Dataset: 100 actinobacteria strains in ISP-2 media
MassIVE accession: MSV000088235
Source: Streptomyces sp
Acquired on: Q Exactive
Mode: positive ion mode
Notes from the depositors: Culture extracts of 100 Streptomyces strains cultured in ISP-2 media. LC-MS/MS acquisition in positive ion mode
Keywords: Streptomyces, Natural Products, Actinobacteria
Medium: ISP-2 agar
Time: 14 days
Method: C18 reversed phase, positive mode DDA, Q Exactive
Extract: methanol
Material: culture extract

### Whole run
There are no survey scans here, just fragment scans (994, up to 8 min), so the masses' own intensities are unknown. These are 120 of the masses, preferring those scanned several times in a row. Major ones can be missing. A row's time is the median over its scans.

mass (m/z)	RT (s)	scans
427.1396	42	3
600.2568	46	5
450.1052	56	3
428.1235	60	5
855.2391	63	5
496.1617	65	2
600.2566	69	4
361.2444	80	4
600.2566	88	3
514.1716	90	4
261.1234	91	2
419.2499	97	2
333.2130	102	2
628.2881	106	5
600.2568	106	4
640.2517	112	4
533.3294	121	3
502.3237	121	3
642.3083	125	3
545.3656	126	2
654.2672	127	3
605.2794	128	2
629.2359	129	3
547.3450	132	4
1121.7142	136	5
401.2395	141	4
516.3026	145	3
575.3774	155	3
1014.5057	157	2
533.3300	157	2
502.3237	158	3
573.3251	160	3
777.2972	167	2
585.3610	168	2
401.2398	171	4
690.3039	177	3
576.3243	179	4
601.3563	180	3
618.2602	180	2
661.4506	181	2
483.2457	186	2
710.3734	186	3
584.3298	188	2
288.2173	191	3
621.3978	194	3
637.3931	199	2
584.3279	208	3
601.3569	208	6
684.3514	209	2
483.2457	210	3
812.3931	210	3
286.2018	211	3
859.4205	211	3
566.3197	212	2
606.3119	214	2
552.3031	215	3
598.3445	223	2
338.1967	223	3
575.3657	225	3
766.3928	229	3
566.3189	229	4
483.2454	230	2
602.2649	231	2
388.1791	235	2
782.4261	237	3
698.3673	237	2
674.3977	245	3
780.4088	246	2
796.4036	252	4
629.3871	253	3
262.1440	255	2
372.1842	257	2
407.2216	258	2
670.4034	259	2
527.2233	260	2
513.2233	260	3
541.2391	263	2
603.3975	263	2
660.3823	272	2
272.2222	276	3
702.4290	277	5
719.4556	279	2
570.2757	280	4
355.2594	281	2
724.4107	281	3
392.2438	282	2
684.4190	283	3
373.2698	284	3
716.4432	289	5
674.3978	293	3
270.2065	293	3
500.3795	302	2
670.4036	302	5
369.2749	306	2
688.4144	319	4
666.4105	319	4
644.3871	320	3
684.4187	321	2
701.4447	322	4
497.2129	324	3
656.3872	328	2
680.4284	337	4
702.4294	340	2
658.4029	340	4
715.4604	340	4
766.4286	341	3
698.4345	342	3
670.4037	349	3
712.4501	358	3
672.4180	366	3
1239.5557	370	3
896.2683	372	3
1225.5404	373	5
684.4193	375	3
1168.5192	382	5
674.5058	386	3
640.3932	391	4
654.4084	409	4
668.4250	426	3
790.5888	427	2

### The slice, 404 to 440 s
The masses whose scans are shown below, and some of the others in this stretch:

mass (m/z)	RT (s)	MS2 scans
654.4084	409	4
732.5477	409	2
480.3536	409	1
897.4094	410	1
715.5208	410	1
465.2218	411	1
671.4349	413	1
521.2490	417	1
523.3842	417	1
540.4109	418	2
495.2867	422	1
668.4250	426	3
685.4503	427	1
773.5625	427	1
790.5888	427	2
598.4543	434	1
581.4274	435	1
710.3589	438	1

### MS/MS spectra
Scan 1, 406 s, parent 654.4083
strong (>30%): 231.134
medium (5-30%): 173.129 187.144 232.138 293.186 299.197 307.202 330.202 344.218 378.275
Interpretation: C32H56N5O9+; most likely C32H55N5O9 as [M+H]+. No structure assigned. (p = 0.81).
Peak assignments:
- m/z 378.275 C21H36N3O3+
- m/z 344.218 C16H30N3O5+
- m/z 330.202 C15H28N3O5+
- m/z 307.202 C17H27N2O3+
- m/z 299.197 C15H27N2O4+
- m/z 293.186 C16H25N2O3+
- m/z 231.134 C10H19N2O4+
- m/z 187.144 C9H19N2O2+
- m/z 173.129 C8H17N2O2+

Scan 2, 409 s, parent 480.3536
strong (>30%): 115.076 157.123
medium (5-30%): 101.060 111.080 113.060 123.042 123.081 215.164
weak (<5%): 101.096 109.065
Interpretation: Best ion formula, uncertain: C24H50NO8+. (p = 0.58).
Peak assignments:
- m/z 215.164 C12H23O3+
- m/z 157.123 C9H17O2+
- m/z 123.081 C8H11O+
- m/z 115.076 C6H11O2+
- m/z 113.060 C6H9O2+
- m/z 111.080 C7H11O+
- m/z 109.065 C7H9O+
- m/z 101.096 C6H13O+
- m/z 101.060 C5H9O2+

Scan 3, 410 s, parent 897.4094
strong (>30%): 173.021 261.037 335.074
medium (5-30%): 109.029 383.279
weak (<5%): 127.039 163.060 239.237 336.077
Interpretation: Best ion formula, uncertain: C37H70O22P+. (p = 0.61).
Structure candidates for C37H69O22P [M+H]+, most likely first:
- 0.37 LPIM2(16:0/0:0), CCCCCCCCCCCCCCCC(=O)OCC(O)COP(=O)(O)OC1C(OC2OC(CO)C(O)C(O)C2O)C(O)C(O)C(O)C1OC1OC(CO)C(O)C(O)C1O
- 0.63 other
Peak assignments:
- m/z 383.279 C22H39O5+
- m/z 335.074 C9H20O11P+
- m/z 261.037 C6H14O9P+
- m/z 173.021 C3H10O6P+
- m/z 109.029 C6H5O2+

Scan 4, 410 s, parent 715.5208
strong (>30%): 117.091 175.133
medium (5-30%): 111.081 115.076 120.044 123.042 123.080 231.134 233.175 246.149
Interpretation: [M+H]+ of C36H74O13; best candidate, uncertain: PPG (12), CC(O)COC(C)COC(C)COC(C)COC(C)COC(C)COC(C)COC(C)COC(C)COC(C)COC(C)COC(C)CO. (p = 0.52). Class: Organooxygen compounds.
Structure candidates for C36H74O13 [M+H]+, most likely first:
- 0.52 PPG (12), CC(O)COC(C)COC(C)COC(C)COC(C)COC(C)COC(C)COC(C)COC(C)COC(C)COC(C)COC(C)CO
- 0.05 COCCCOCCCOCC(CCOCCCOCCCO)(CCOCCCOCCCOCCCO)COCCCOCCCOC
- 0.03 OCCCOCCCOCCCOCCCOCCCOCCCOCCCOCCCOCCCOCCCOCCCOCCCO
- 0.40 other
Peak assignments:
- m/z 233.175 C12H25O4+
- m/z 175.133 C9H19O3+
- m/z 123.080 C8H11O+
- m/z 117.091 C6H13O2+
- m/z 115.076 C6H11O2+
- m/z 111.081 C7H11O+

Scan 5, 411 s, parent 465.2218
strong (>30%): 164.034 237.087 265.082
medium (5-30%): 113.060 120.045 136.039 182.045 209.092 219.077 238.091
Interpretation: C23H33N2O8+; most likely C23H32N2O8 as [M+H]+. No structure assigned. (p = 0.97). Class: Benzene and substituted derivatives.
Peak assignments:
- m/z 265.082 C12H13N2O5+
- m/z 237.087 C11H13N2O4+
- m/z 219.077 C11H11N2O3+
- m/z 209.092 C10H13N2O3+
- m/z 182.045 C8H8NO4+
- m/z 164.034 C8H6NO3+
- m/z 136.039 C7H6NO2+
- m/z 120.045 C7H6NO+
- m/z 113.060 C6H9O2+

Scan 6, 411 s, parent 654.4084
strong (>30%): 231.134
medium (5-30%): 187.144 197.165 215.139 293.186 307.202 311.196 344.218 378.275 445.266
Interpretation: C32H56N5O9+; most likely C32H55N5O9 as [M+H]+. No structure assigned. This scan alone may not settle the call. (p = 0.75).
Peak assignments:
- m/z 445.266 C20H37N4O7+
- m/z 378.275 C21H36N3O3+
- m/z 344.218 C16H30N3O5+
- m/z 311.196 C16H27N2O4+
- m/z 307.202 C17H27N2O3+
- m/z 293.186 C16H25N2O3+
- m/z 231.134 C10H19N2O4+
- m/z 215.139 C10H19N2O3+
- m/z 197.165 C11H21N2O+
- m/z 187.144 C9H19N2O2+

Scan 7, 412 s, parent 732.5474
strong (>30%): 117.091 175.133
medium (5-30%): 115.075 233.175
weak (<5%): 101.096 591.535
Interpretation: Elutes with scan 4, and together they fit one molecule, C36H74O13, as [M+H]+ there and [M+NH4]+ here. Likely PPG (12), CC(O)COC(C)COC(C)COC(C)COC(C)COC(C)COC(C)COC(C)COC(C)COC(C)COC(C)COC(C)CO (C36H74O13, [M+NH4]+). (p = 0.88). Class: Organooxygen compounds.
Structure candidates for C36H74O13 [M+NH4]+, most likely first:
- 0.88 PPG (12), CC(O)COC(C)COC(C)COC(C)COC(C)COC(C)COC(C)COC(C)COC(C)COC(C)COC(C)COC(C)CO
- 0.12 other
Peak assignments:
- m/z 233.175 C12H25O4+
- m/z 175.133 C9H19O3+
- m/z 117.091 C6H13O2+
- m/z 115.075 C6H11O2+

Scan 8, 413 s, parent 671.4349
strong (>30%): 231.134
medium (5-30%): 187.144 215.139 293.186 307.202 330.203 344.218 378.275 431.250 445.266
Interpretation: Comes out with scan 1, and the two masses fit one molecule, C32H55N5O9, as [M+H]+ there and [M+NH4]+ here. That would make the ion C32H59N6O9+.
Peak assignments:
- m/z 445.266 C20H37N4O7+
- m/z 431.250 C19H35N4O7+
- m/z 378.275 C21H36N3O3+
- m/z 344.218 C16H30N3O5+
- m/z 330.203 C15H28N3O5+
- m/z 307.202 C17H27N2O3+
- m/z 293.186 C16H25N2O3+
- m/z 231.134 C10H19N2O4+
- m/z 215.139 C10H19N2O3+
- m/z 187.144 C9H19N2O2+

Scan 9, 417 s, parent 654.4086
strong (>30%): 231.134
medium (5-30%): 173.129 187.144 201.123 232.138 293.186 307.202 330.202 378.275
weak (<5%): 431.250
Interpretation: C32H56N5O9+; most likely C32H55N5O9 as [M+H]+. No structure assigned. (p = 0.82).
Peak assignments:
- m/z 431.250 C19H35N4O7+
- m/z 378.275 C21H36N3O3+
- m/z 330.202 C15H28N3O5+
- m/z 307.202 C17H27N2O3+
- m/z 293.186 C16H25N2O3+
- m/z 231.134 C10H19N2O4+
- m/z 187.144 C9H19N2O2+
- m/z 173.129 C8H17N2O2+

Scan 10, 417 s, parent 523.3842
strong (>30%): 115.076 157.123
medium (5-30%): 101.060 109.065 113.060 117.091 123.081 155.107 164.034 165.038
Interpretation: Best ion formula, uncertain: C27H55O9+. Another ion of the same compound would help confirm this. (p = 0.89).
Peak assignments:
- m/z 157.123 C9H17O2+
- m/z 155.107 C9H15O2+
- m/z 123.081 C8H11O+
- m/z 117.091 C6H13O2+
- m/z 115.076 C6H11O2+
- m/z 113.060 C6H9O2+
- m/z 109.065 C7H9O+
- m/z 101.060 C5H9O2+

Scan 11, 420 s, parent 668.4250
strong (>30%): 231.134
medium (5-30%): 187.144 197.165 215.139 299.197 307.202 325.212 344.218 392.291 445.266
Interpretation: C33H58N5O9+; most likely C33H57N5O9 as [M+H]+. No structure assigned. (p = 0.75).
Peak assignments:
- m/z 445.266 C20H37N4O7+
- m/z 392.291 C22H38N3O3+
- m/z 344.218 C16H30N3O5+
- m/z 325.212 C17H29N2O4+
- m/z 307.202 C17H27N2O3+
- m/z 299.197 C15H27N2O4+
- m/z 231.134 C10H19N2O4+
- m/z 215.139 C10H19N2O3+
- m/z 197.165 C11H21N2O+
- m/z 187.144 C9H19N2O2+

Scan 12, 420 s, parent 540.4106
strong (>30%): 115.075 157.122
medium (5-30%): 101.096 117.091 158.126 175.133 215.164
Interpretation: C27H58NO9+; most likely C27H54O9 as [M+NH4]+. No structure assigned. (p = 0.96). Class: Organooxygen compounds.
Structure candidates for C27H54O9 [M+NH4]+, most likely first:
- 0.14 C=CCOCC(C)OCC(C)OCC(C)OCC(C)OCC(C)OCC(C)OCC(C)OCC(C)O (in silico)
- 0.04 C=CCOC(C)COC(C)COC(C)COC(C)COC(C)COC(C)COC(C)COC(C)CO (in silico)
- 0.82 other
Peak assignments:
- m/z 215.164 C12H23O3+
- m/z 175.133 C9H19O3+
- m/z 157.122 C9H17O2+
- m/z 117.091 C6H13O2+
- m/z 115.075 C6H11O2+
- m/z 101.096 C6H13O+

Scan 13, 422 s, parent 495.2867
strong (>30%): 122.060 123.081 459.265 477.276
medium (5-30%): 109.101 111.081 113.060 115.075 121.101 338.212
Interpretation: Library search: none. Ranked ion formulas (unconfirmed): C29H39N2O5+ 0.39. Neutral losses: H2O to 477.276, 2 H2O to 459.265. Low-mass fragments fit 123.081 C8H11O+, 122.060 C7H8NO+, 121.101 C9H13+, 115.075 C6H11O2+, 113.060 C6H9O2+, 111.081 C7H11O+, 109.101 C8H13+.

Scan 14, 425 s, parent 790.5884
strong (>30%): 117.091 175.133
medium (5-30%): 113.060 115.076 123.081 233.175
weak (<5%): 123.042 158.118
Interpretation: Likely CC(O)COC(C)COC(C)COC(C)COC(C)COC(C)COC(C)COC(C)COC(C)COC(C)COC(C)COC(C)COC(C)CO (C39H80O14, [M+NH4]+). (p = 0.74). Class: Organooxygen compounds.
Structure candidates for C39H80O14 [M+NH4]+, most likely first:
- 0.74 CC(O)COC(C)COC(C)COC(C)COC(C)COC(C)COC(C)COC(C)COC(C)COC(C)COC(C)COC(C)COC(C)CO
- 0.26 other
Peak assignments:
- m/z 233.175 C12H25O4+
- m/z 175.133 C9H19O3+
- m/z 123.081 C8H11O+
- m/z 117.091 C6H13O2+
- m/z 115.076 C6H11O2+
- m/z 113.060 C6H9O2+

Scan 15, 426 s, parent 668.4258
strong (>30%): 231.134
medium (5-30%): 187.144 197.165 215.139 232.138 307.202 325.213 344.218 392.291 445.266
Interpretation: C33H58N5O9+; most likely C33H57N5O9 as [M+H]+. No structure assigned. (p = 0.75).
Peak assignments:
- m/z 445.266 C20H37N4O7+
- m/z 392.291 C22H38N3O3+
- m/z 344.218 C16H30N3O5+
- m/z 325.213 C17H29N2O4+
- m/z 307.202 C17H27N2O3+
- m/z 231.134 C10H19N2O4+
- m/z 215.139 C10H19N2O3+
- m/z 197.165 C11H21N2O+
- m/z 187.144 C9H19N2O2+

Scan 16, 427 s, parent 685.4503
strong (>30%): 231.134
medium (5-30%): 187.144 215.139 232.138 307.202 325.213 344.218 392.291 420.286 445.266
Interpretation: Elutes with scan 11, and together they fit one molecule, C33H57N5O9, as [M+H]+ there and [M+NH4]+ here. The ion is then C33H61N6O9+.
Peak assignments:
- m/z 445.266 C20H37N4O7+
- m/z 420.286 C23H38N3O4+
- m/z 392.291 C22H38N3O3+
- m/z 344.218 C16H30N3O5+
- m/z 325.213 C17H29N2O4+
- m/z 307.202 C17H27N2O3+
- m/z 231.134 C10H19N2O4+
- m/z 215.139 C10H19N2O3+
- m/z 187.144 C9H19N2O2+

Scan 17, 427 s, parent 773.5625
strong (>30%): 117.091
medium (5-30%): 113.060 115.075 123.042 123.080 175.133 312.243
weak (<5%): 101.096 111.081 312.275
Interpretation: Elutes with scan 14, and the two masses fit one molecule, C39H80O14, as [M+NH4]+ there and [M+H]+ here. So this ion is probably C39H81O14+.
Peak assignments:
- m/z 175.133 C9H19O3+
- m/z 123.080 C8H11O+
- m/z 117.091 C6H13O2+
- m/z 115.075 C6H11O2+
- m/z 113.060 C6H9O2+
- m/z 111.081 C7H11O+
- m/z 101.096 C6H13O+

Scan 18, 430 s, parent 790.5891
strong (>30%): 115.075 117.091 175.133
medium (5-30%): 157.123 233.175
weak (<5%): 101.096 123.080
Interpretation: Likely CC(O)COC(C)COC(C)COC(C)COC(C)COC(C)COC(C)COC(C)COC(C)COC(C)COC(C)COC(C)COC(C)CO (C39H80O14, [M+NH4]+). (p = 0.74). Class: Organooxygen compounds.
Structure candidates for C39H80O14 [M+NH4]+, most likely first:
- 0.74 CC(O)COC(C)COC(C)COC(C)COC(C)COC(C)COC(C)COC(C)COC(C)COC(C)COC(C)COC(C)COC(C)CO
- 0.26 other
Peak assignments:
- m/z 233.175 C12H25O4+
- m/z 175.133 C9H19O3+
- m/z 157.123 C9H17O2+
- m/z 117.091 C6H13O2+
- m/z 115.075 C6H11O2+

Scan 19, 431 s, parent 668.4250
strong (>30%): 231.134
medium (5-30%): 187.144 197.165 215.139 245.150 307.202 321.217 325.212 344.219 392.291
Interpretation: C33H58N5O9+; most likely C33H57N5O9 as [M+H]+. No structure assigned. (p = 0.74).
Peak assignments:
- m/z 392.291 C22H38N3O3+
- m/z 344.219 C16H30N3O5+
- m/z 325.212 C17H29N2O4+
- m/z 321.217 C18H29N2O3+
- m/z 307.202 C17H27N2O3+
- m/z 245.150 C11H21N2O4+
- m/z 231.134 C10H19N2O4+
- m/z 215.139 C10H19N2O3+
- m/z 197.165 C11H21N2O+
- m/z 187.144 C9H19N2O2+

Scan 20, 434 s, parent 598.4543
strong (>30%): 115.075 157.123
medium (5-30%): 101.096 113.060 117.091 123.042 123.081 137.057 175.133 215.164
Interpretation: C30H64NO10+; most likely C30H60O10 as [M+NH4]+. No structure assigned. (p = 0.85). Class: Organooxygen compounds.
Structure candidates for C30H60O10 [M+NH4]+, most likely first:
- 0.09 C=CCOCC(C)OCC(C)OCC(C)OCC(C)OCC(C)OCC(C)OCC(C)OCC(C)OCC(C)O (in silico)
- 0.06 C=CCOC(C)COC(C)COC(C)COC(C)COC(C)COC(C)COC(C)COC(C)COC(C)CO (in silico)
- 0.85 other
Peak assignments:
- m/z 215.164 C12H23O3+
- m/z 175.133 C9H19O3+
- m/z 157.123 C9H17O2+
- m/z 123.081 C8H11O+
- m/z 117.091 C6H13O2+
- m/z 115.075 C6H11O2+
- m/z 113.060 C6H9O2+
- m/z 101.096 C6H13O+

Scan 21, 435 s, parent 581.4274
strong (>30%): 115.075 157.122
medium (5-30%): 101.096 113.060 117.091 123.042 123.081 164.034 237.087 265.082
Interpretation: Appears at about the same time as scan 20, and together they fit one molecule, C30H60O10, as [M+NH4]+ there and [M+H]+ here. So this ion is probably C30H61O10+.
Structure candidates for C30H60O10 [M+H]+, most likely first:
- 0.11 C=CCOCC(C)OCC(C)OCC(C)OCC(C)OCC(C)OCC(C)OCC(C)OCC(C)OCC(C)O (in silico)
- 0.03 C=CCOC(C)COC(C)COC(C)COC(C)COC(C)COC(C)COC(C)COC(C)COC(C)CO (in silico)
- 0.86 other
Peak assignments:
- m/z 157.122 C9H17O2+
- m/z 123.081 C8H11O+
- m/z 117.091 C6H13O2+
- m/z 115.075 C6H11O2+
- m/z 113.060 C6H9O2+
- m/z 101.096 C6H13O+

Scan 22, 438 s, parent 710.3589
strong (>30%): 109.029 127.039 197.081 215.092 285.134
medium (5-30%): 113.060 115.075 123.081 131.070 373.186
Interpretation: C32H56NO16+; most likely C32H52O16 as [M+NH4]+. No structure assigned. (p = 0.71).
Peak assignments:
- m/z 373.186 C18H29O8+
- m/z 285.134 C14H21O6+
- m/z 215.092 C10H15O5+
- m/z 197.081 C10H13O4+
- m/z 131.070 C6H11O3+
- m/z 127.039 C6H7O3+
- m/z 123.081 C8H11O+
- m/z 115.075 C6H11O2+
- m/z 113.060 C6H9O2+
- m/z 109.029 C6H5O2+

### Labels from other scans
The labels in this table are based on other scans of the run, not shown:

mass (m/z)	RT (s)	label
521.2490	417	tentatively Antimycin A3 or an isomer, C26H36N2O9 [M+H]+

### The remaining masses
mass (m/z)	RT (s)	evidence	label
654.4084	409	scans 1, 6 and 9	probably C32H55N5O9 [M+H]+
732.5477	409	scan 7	likely PPG (12), C36H74O13 [M+NH4]+, usually a lab contaminant
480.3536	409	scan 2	tentatively C24H50NO8+
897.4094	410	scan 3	tentatively C37H70O22P+
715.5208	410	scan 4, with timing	probably [M+H]+ of the molecule that gives 732.5477 (likely PPG (12)), usually a lab contaminant
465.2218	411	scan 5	probably C23H32N2O8 [M+H]+
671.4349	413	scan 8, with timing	probably [M+NH4]+ of the molecule that gives 654.4084 (C32H55N5O9)
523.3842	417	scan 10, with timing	probably [M+H]+ of the molecule that gives 540.4109 (C27H54O9)
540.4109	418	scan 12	probably C27H54O9 [M+NH4]+
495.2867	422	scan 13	unlabelled
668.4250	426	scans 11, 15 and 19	probably C33H57N5O9 [M+H]+
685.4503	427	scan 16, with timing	probably [M+NH4]+ of the molecule that gives 668.4250 (C33H57N5O9)
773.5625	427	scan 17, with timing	probably [M+H]+ of the molecule that gives 790.5888 (C39H80O14), usually a lab contaminant
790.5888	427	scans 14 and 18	likely CC(O)COC(C)COC(C)COC(C)COC(C)COC(C)COC(C)COC(C)COC(C)COC(C)COC(C)COC(C)COC(C)CO, C39H80O14 [M+NH4]+, usually a lab contaminant
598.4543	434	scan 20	probably C30H60O10 [M+NH4]+
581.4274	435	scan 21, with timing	probably [M+H]+ of the molecule that gives 598.4543 (C30H60O10)
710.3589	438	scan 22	probably C32H52O16 [M+NH4]+

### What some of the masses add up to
- At 409 s, 2 masses probably come from one molecule, C32H55N5O9: 654.4084 [M+H]+ and 671.4349 [M+NH4]+.
- At 409 s, 2 masses probably come from one molecule, likely PPG (12) (C36H74O13), usually a lab contaminant: 732.5477 [M+NH4]+ and 715.5208 [M+H]+.
- At 418 s, 2 masses probably come from one molecule, C27H54O9: 540.4109 [M+NH4]+ and 523.3842 [M+H]+.
- At 426 s, 2 masses probably come from one molecule, C33H57N5O9: 668.4250 [M+H]+ and 685.4503 [M+NH4]+.
- At 427 s, 2 masses probably come from one molecule, likely CC(O)COC(C)COC(C)COC(C)COC(C)COC(C)COC(C)COC(C)COC(C)COC(C)COC(C)COC(C)COC(C)CO (C39H80O14), usually a lab contaminant: 790.5888 [M+NH4]+ and 773.5625 [M+H]+.
- At 434 s, 2 masses probably come from one molecule, C30H60O10: 598.4543 [M+NH4]+ and 581.4274 [M+H]+.